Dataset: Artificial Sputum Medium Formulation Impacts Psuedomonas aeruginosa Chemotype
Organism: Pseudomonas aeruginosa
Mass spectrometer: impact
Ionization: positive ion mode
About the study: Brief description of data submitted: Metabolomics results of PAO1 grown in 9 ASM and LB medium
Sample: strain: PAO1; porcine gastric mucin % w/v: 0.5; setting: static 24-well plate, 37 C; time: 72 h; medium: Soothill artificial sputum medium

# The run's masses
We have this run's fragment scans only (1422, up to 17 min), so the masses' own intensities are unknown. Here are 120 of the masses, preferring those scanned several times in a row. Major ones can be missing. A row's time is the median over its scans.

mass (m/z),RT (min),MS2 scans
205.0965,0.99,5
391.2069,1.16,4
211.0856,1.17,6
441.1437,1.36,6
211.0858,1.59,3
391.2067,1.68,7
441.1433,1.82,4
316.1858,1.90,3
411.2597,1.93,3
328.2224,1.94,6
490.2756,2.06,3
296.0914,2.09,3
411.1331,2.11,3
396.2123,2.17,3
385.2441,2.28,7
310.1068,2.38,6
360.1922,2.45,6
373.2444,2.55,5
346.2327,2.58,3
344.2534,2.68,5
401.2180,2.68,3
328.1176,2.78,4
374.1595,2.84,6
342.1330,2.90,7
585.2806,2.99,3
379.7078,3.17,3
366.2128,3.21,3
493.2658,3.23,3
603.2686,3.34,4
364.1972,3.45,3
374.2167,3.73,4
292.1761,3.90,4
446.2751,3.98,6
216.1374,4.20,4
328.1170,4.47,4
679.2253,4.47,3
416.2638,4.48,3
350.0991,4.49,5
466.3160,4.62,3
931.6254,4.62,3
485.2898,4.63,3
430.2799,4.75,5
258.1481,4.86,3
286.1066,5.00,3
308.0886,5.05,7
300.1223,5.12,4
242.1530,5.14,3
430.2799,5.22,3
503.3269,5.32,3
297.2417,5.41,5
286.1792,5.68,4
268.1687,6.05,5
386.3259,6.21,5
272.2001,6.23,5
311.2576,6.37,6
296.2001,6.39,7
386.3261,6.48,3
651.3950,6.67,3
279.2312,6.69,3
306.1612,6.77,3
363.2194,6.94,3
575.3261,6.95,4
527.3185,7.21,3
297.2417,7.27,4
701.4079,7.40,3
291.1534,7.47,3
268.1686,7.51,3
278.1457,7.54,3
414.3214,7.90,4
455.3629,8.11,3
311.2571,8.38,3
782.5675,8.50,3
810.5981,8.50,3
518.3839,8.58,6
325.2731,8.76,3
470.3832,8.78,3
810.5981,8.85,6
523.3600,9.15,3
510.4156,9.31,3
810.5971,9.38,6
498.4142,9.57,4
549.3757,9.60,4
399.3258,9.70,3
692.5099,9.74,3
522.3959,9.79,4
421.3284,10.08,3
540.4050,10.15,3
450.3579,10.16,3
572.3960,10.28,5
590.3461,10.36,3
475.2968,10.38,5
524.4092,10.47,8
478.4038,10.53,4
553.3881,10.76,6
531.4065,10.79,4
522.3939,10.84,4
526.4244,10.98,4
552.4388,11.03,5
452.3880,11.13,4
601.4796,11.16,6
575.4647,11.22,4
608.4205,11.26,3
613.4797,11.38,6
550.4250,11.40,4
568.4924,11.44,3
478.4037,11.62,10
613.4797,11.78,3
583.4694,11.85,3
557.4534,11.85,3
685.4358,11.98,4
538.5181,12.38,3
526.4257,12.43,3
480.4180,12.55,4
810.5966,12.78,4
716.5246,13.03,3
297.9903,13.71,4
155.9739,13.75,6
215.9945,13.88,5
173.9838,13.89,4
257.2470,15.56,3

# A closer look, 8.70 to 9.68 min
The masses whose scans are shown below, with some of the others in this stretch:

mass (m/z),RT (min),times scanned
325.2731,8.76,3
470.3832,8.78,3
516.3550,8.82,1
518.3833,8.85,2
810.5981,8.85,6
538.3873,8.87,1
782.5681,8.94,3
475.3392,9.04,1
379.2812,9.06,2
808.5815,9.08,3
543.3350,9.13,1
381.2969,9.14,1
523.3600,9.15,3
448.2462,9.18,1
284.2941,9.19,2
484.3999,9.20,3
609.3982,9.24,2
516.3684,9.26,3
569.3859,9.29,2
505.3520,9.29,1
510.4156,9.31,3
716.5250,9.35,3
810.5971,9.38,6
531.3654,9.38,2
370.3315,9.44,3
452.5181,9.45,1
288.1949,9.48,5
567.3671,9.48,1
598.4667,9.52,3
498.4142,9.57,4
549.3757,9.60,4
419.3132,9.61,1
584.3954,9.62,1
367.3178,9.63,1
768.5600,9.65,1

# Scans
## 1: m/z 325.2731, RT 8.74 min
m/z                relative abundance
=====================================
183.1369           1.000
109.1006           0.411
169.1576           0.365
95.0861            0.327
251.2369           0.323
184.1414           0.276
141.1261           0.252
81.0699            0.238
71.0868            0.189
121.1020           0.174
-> The ion is C20H37O3+. Estimated probability 0.97.
Annotated peaks:
251.2369 C17H31O+ (C3H6O2 lost)
183.1369 C11H19O2+
169.1576 C11H21O+
141.1261 C9H17O+
109.1006 C8H13+
95.0861 C7H11+
81.0699 C6H9+

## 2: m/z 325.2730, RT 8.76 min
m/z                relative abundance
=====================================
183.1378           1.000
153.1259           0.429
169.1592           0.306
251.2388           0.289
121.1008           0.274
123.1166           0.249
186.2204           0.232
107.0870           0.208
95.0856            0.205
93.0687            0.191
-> Best ion formula, uncertain: C20H37O3+. Estimated probability 0.74.
Candidates for C20H36O3 [M+H]+, with the chance of each:
labd-13Z-ene-9,15,16-triol, CC1CCC2C(C)(C)CCCC2(C)C1(O)CCC(=CCO)CO 8%
3,7,11,15-tetramethylhexadeca-2,10,14-triene-1,7,12-triol, CC(C)=CCC(O)C(C)=CCCC(C)(O)CCCC(C)=CCO 4%
not listed 88%
Annotated peaks:
183.1378 C11H19O2+
169.1592 C11H21O+
123.1166 C9H15+
121.1008 C9H13+
95.0856 C7H11+
93.0687 C7H9+

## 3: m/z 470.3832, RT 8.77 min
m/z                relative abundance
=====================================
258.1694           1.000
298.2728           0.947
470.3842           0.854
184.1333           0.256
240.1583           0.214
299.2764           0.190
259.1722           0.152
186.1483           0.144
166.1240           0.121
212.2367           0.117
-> Ranked ion formulas (unconfirmed): C27H52NO5+ 0.68. Assuming C27H52NO5+: peaks explained: 298.2728 C18H36NO2+, 258.1694 C13H24NO4+, 240.1583 C13H22NO3+, 212.2367 C14H30N+, 186.1483 C10H20NO2+, 184.1333 C10H18NO2+.

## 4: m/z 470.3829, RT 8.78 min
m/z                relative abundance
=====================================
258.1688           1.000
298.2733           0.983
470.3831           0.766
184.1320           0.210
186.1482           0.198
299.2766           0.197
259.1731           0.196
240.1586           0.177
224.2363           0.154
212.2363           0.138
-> Ranked ion formulas (unconfirmed): C27H52NO5+ 0.77. Assuming C27H52NO5+: fragments: 298.2733 C18H36NO2+, 258.1688 C13H24NO4+, 240.1586 C13H22NO3+, 224.2363 C15H30N+, 212.2363 C14H30N+, 186.1482 C10H20NO2+, 184.1320 C10H18NO2+.

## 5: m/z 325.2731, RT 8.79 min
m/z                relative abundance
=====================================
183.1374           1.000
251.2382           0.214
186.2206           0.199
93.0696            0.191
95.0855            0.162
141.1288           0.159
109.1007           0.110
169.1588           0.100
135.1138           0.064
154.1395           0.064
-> Best ion formula, uncertain: C20H37O3+. Estimated probability 0.56.
Annotated peaks:
183.1374 C11H19O2+
169.1588 C11H21O+
109.1007 C8H13+
95.0855 C7H11+
93.0696 C7H9+

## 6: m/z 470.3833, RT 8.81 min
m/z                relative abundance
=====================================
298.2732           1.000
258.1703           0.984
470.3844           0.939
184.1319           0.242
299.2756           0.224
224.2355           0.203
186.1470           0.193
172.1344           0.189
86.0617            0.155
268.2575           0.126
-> Ranked ion formulas (unconfirmed): C27H52NO5+ 0.70. Assuming C27H52NO5+: fragment formulas: 298.2732 C18H36NO2+, 258.1703 C13H24NO4+, 224.2355 C15H30N+, 184.1319 C10H18NO2+.

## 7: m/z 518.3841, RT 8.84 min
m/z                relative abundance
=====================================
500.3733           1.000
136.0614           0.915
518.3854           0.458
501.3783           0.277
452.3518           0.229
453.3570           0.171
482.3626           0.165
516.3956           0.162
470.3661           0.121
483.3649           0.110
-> Best ion formula, uncertain: C31H52NO5+. This scan alone may not settle the call.

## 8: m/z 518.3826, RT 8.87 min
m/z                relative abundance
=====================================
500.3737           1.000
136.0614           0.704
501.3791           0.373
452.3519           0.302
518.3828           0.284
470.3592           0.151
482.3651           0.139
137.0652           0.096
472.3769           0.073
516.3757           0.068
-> Best ion formula, uncertain: C31H52NO5+. This scan alone may not settle the call. Estimated probability 0.79.
Annotated peaks:
500.3737 C31H50NO4+ (H2O lost)
472.3769 C30H50NO3+ (CH2O2 lost)
470.3592 C30H48NO3+ (CH4O2 lost)
452.3519 C30H46NO2+

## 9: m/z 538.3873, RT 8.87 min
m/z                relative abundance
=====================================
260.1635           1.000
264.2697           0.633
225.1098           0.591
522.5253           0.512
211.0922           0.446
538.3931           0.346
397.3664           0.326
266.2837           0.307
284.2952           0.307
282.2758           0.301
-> Level 3: LPE 22:0 | C27H56NO7P | [M+H]+. The spectrum gives chain length, not branching or attachment site.
Annotated peaks:
397.3664 C25H49O3+
284.2952 C18H38NO+
266.2837 C18H36N+
260.1635 C16H22NO2+

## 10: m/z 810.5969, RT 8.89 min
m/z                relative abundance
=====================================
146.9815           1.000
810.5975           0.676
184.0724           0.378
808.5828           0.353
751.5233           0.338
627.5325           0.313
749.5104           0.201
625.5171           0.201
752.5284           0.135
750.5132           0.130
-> The ion is C46H85NO8P+. This scan alone may not settle the call.

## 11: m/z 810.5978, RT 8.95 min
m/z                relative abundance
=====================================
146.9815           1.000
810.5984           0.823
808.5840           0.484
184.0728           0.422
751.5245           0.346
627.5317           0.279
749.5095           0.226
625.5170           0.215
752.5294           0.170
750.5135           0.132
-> Best ion formula, uncertain: C46H85NO8P+. This scan alone may not settle the call.

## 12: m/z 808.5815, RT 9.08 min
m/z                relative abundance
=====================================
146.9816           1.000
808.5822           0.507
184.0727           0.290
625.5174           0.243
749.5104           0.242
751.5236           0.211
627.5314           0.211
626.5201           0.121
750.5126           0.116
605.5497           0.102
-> The ion is C44H84NNaO8P+. Estimated probability 0.95. Class: Glycerophospholipids.
Annotated peaks:
808.5822 precursor
751.5236 C41H77NaO8P+ (C3H7N lost)
749.5104 C41H75NaO8P+ (C3H9N lost)
146.9816 C2H5NaO4P+

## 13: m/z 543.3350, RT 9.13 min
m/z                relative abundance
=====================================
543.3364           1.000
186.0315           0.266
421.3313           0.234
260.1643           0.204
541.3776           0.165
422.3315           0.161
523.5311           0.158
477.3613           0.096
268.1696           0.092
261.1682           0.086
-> Unknown.

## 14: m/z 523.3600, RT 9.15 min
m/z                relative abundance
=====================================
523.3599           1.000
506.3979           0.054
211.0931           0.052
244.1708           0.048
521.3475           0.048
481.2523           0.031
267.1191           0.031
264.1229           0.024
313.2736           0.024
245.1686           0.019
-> No annotation.

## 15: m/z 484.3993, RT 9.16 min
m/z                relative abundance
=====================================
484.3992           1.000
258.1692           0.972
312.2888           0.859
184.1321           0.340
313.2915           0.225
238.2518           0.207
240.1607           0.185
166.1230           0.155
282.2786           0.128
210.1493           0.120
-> Ranked ion formulas (unconfirmed): C28H54NO5+ 0.60. Assuming C28H54NO5+: assigned ions: 312.2888 C19H38NO2+, 282.2786 C18H36NO+, 258.1692 C13H24NO4+, 238.2518 C16H32N+, 210.1493 C12H20NO2+, 184.1321 C10H18NO2+, 166.1230 C10H16NO+.

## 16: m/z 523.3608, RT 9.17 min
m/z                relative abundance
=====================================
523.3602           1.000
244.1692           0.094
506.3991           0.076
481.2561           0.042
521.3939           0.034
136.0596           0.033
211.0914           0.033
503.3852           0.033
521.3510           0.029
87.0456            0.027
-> Best ion formula, uncertain: C28H52NaO7+. This scan alone may not settle the call.

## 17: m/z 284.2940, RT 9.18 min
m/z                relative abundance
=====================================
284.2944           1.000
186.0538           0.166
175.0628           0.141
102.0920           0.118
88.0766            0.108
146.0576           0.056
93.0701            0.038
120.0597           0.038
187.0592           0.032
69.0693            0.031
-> Likely formula C18H37NO ([M+H]+, ion C18H38NO+).

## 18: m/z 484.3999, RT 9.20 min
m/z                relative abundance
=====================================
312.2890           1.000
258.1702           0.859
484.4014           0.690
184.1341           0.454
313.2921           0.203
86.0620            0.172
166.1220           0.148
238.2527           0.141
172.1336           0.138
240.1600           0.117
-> By mass alone: 172.1336 C9H18NO2+.

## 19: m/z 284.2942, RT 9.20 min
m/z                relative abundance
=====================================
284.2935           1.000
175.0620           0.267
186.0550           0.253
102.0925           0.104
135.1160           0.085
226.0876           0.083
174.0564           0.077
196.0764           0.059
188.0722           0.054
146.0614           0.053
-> Best ion formula, uncertain: C18H38NO+.

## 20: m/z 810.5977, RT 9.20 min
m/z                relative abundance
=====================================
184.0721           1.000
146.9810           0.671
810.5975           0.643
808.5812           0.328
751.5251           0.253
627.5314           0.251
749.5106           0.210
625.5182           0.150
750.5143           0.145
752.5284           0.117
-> Likely formula C46H84NO8P ([M+H]+, ion C46H85NO8P+). Estimated probability 0.82. Class: Glycerophospholipids. This scan alone may not settle the call.
Annotated peaks:
810.5975 precursor
751.5251 C43H76O8P+ (C3H9N lost)
750.5143 C43H75O8P+•
627.5314 C41H71O4+
184.0721 C5H15NO4P+

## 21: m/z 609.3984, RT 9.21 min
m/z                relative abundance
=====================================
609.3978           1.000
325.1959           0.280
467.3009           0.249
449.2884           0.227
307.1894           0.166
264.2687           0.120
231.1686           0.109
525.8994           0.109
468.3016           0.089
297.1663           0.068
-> Not annotated.

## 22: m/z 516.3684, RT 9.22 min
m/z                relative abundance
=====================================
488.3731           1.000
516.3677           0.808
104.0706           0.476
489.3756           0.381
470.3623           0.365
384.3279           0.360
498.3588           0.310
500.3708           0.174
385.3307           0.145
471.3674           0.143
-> Neutral losses: H2O to 498.3588, CO to 488.3731, CH2O2 to 470.3623, C5H8O4 to 384.3279. By mass alone: 104.0706 C4H10NO2+.

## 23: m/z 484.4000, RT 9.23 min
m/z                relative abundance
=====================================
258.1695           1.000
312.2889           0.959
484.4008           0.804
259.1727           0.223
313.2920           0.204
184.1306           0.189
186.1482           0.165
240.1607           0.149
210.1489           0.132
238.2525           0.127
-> Ranked ion formulas (unconfirmed): C28H54NO5+ 0.15.

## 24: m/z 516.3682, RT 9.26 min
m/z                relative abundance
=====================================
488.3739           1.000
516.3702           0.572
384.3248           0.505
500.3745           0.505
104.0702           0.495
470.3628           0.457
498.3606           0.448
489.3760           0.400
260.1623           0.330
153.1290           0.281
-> Ranked ion formulas (unconfirmed): C31H50NO5+ 0.89. Assuming C31H50NO5+: peaks explained: 488.3739 C30H50NO4+, 470.3628 C30H48NO3+, 384.3248 C26H42NO+, 260.1623 C16H22NO2+, 104.0702 C4H10NO2+. Neutral losses: CO to 488.3739, CH2O2 to 470.3628, C5H8O4 to 384.3248.

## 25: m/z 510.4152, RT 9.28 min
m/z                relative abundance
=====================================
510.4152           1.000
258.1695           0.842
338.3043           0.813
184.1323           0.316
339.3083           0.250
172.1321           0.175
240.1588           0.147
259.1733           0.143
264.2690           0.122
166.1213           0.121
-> Ranked ion formulas (unconfirmed): C30H56NO5+ 0.48.

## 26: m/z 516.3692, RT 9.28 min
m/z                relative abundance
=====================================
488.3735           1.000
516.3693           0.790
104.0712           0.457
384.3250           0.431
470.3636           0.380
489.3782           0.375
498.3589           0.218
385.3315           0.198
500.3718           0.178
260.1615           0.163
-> Ranked ion formulas (unconfirmed): C31H50NO5+ 0.67. Assuming C31H50NO5+: assigned ions: 498.3589 C31H48NO4+, 488.3735 C30H50NO4+, 470.3636 C30H48NO3+, 385.3315 C23H45O4+, 384.3250 C26H42NO+, 104.0712 C4H10NO2+. Neutral losses: H2O to 498.3589, CO to 488.3735, CH2O2 to 470.3636.

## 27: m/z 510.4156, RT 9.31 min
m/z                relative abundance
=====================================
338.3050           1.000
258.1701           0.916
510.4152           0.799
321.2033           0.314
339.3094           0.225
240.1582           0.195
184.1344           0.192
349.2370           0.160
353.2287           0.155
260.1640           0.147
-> Ranked ion formulas (unconfirmed): C30H56NO5+ 0.27.

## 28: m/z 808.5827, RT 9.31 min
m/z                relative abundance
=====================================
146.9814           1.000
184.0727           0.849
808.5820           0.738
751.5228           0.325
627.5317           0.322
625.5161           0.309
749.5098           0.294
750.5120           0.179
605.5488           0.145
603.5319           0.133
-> The ion is C46H83NO8P+. Estimated probability 0.93. Class: Glycerophospholipids.
Annotated peaks:
808.5820 precursor
751.5228 C43H76O8P+ (C3H7N lost)
749.5098 C43H74O8P+ (C3H9N lost)
627.5317 C41H71O4+
605.5488 C39H73O4+
603.5319 C39H71O4+
184.0727 C5H15NO4P+

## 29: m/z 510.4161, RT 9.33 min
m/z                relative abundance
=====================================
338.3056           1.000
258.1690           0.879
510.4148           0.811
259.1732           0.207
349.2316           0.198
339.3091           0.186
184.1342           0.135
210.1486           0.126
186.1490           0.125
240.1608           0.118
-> Ranked ion formulas (unconfirmed): C30H56NO5+ 0.21.

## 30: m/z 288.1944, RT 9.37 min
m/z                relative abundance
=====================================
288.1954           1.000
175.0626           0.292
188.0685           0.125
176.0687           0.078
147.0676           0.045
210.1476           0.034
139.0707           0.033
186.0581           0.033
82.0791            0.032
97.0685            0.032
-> The ion is C18H26NO2+. Estimated probability 1.00. Class: Quinolines and derivatives.
Annotated peaks:
288.1954 precursor
210.1476 C12H20NO2+ (C6H6 lost)
175.0626 C10H9NO2+•
147.0676 C9H9NO+•

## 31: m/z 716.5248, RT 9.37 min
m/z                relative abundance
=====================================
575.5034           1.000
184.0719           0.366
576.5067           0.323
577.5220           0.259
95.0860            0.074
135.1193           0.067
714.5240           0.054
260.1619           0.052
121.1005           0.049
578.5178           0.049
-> Best ion formula, uncertain: C39H75NO8P+. Estimated probability 0.86. Class: Glycerophospholipids. This scan alone may not settle the call.
Annotated peaks:
575.5034 C37H67O4+
184.0719 C5H15NO4P+
121.1005 C9H13+
95.0860 C7H11+

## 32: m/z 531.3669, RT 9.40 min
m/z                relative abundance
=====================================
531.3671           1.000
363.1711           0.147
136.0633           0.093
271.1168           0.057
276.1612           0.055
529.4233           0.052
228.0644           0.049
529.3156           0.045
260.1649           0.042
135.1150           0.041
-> Best ion formula, uncertain: C30H52NaO6+. This scan alone may not settle the call.

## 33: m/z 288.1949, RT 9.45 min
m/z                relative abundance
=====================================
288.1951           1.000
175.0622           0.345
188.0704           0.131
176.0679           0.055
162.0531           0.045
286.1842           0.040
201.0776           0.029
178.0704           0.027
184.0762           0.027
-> The ion is C18H26NO2+. Estimated probability 1.00. Class: Quinolines and derivatives.
Annotated peaks:
288.1951 precursor
188.0704 C11H10NO2+
175.0622 C10H9NO2+•

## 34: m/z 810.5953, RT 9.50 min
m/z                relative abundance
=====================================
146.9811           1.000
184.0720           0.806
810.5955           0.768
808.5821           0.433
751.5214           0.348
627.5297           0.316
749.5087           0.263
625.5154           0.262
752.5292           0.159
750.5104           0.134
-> Best ion formula, uncertain: C46H85NO8P+. Estimated probability 0.89. Class: Glycerophospholipids. This scan alone may not settle the call.
Annotated peaks:
810.5955 precursor
752.5292 C43H77O8P+•
751.5214 C43H76O8P+ (C3H9N lost)
627.5297 C41H71O4+
184.0720 C5H15NO4P+

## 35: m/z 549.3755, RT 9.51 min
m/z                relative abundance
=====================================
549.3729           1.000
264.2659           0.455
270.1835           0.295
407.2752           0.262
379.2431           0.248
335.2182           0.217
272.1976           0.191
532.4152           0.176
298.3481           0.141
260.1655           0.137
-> Not annotated.

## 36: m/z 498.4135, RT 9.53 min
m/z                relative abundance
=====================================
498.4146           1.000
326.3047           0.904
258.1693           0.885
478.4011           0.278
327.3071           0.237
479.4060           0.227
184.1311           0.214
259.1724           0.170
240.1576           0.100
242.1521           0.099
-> Unknown.

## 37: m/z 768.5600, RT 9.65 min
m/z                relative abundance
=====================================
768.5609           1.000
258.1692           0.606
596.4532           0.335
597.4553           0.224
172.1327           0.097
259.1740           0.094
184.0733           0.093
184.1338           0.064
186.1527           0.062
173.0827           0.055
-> Unassigned.

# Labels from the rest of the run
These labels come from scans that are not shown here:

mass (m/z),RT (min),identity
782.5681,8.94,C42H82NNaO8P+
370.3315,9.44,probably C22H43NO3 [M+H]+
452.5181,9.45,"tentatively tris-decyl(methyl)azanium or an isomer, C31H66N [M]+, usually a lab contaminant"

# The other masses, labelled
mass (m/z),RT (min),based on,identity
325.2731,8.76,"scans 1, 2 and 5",C20H37O3+
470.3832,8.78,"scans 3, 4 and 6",unassigned
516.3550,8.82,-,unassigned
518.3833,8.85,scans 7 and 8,tentatively C31H52NO5+
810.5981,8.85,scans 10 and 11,probably C46H85NO8P+
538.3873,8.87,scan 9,"LPE 22:0, C27H56NO7P [M+H]+"
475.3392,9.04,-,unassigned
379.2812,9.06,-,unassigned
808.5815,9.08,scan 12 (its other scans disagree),C44H84NNaO8P+
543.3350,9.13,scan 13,unassigned
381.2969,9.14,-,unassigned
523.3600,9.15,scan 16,tentatively C28H52NaO7+
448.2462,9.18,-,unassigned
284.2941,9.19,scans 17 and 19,probably C18H37NO [M+H]+
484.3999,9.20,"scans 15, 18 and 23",unassigned
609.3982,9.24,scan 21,unassigned
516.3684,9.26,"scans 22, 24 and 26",unassigned
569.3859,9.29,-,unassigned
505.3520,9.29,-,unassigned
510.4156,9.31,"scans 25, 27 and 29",unassigned
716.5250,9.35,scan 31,tentatively C39H75NO8P+
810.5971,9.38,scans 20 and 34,probably C46H84NO8P [M+H]+
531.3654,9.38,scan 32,tentatively C30H52NaO6+
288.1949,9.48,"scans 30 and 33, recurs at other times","C18H26NO2+ (perhaps background, or a peak's tail)"
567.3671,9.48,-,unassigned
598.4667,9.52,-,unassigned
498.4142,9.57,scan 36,unassigned
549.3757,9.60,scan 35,unassigned
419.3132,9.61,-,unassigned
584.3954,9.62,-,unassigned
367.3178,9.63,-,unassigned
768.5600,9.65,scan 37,unassigned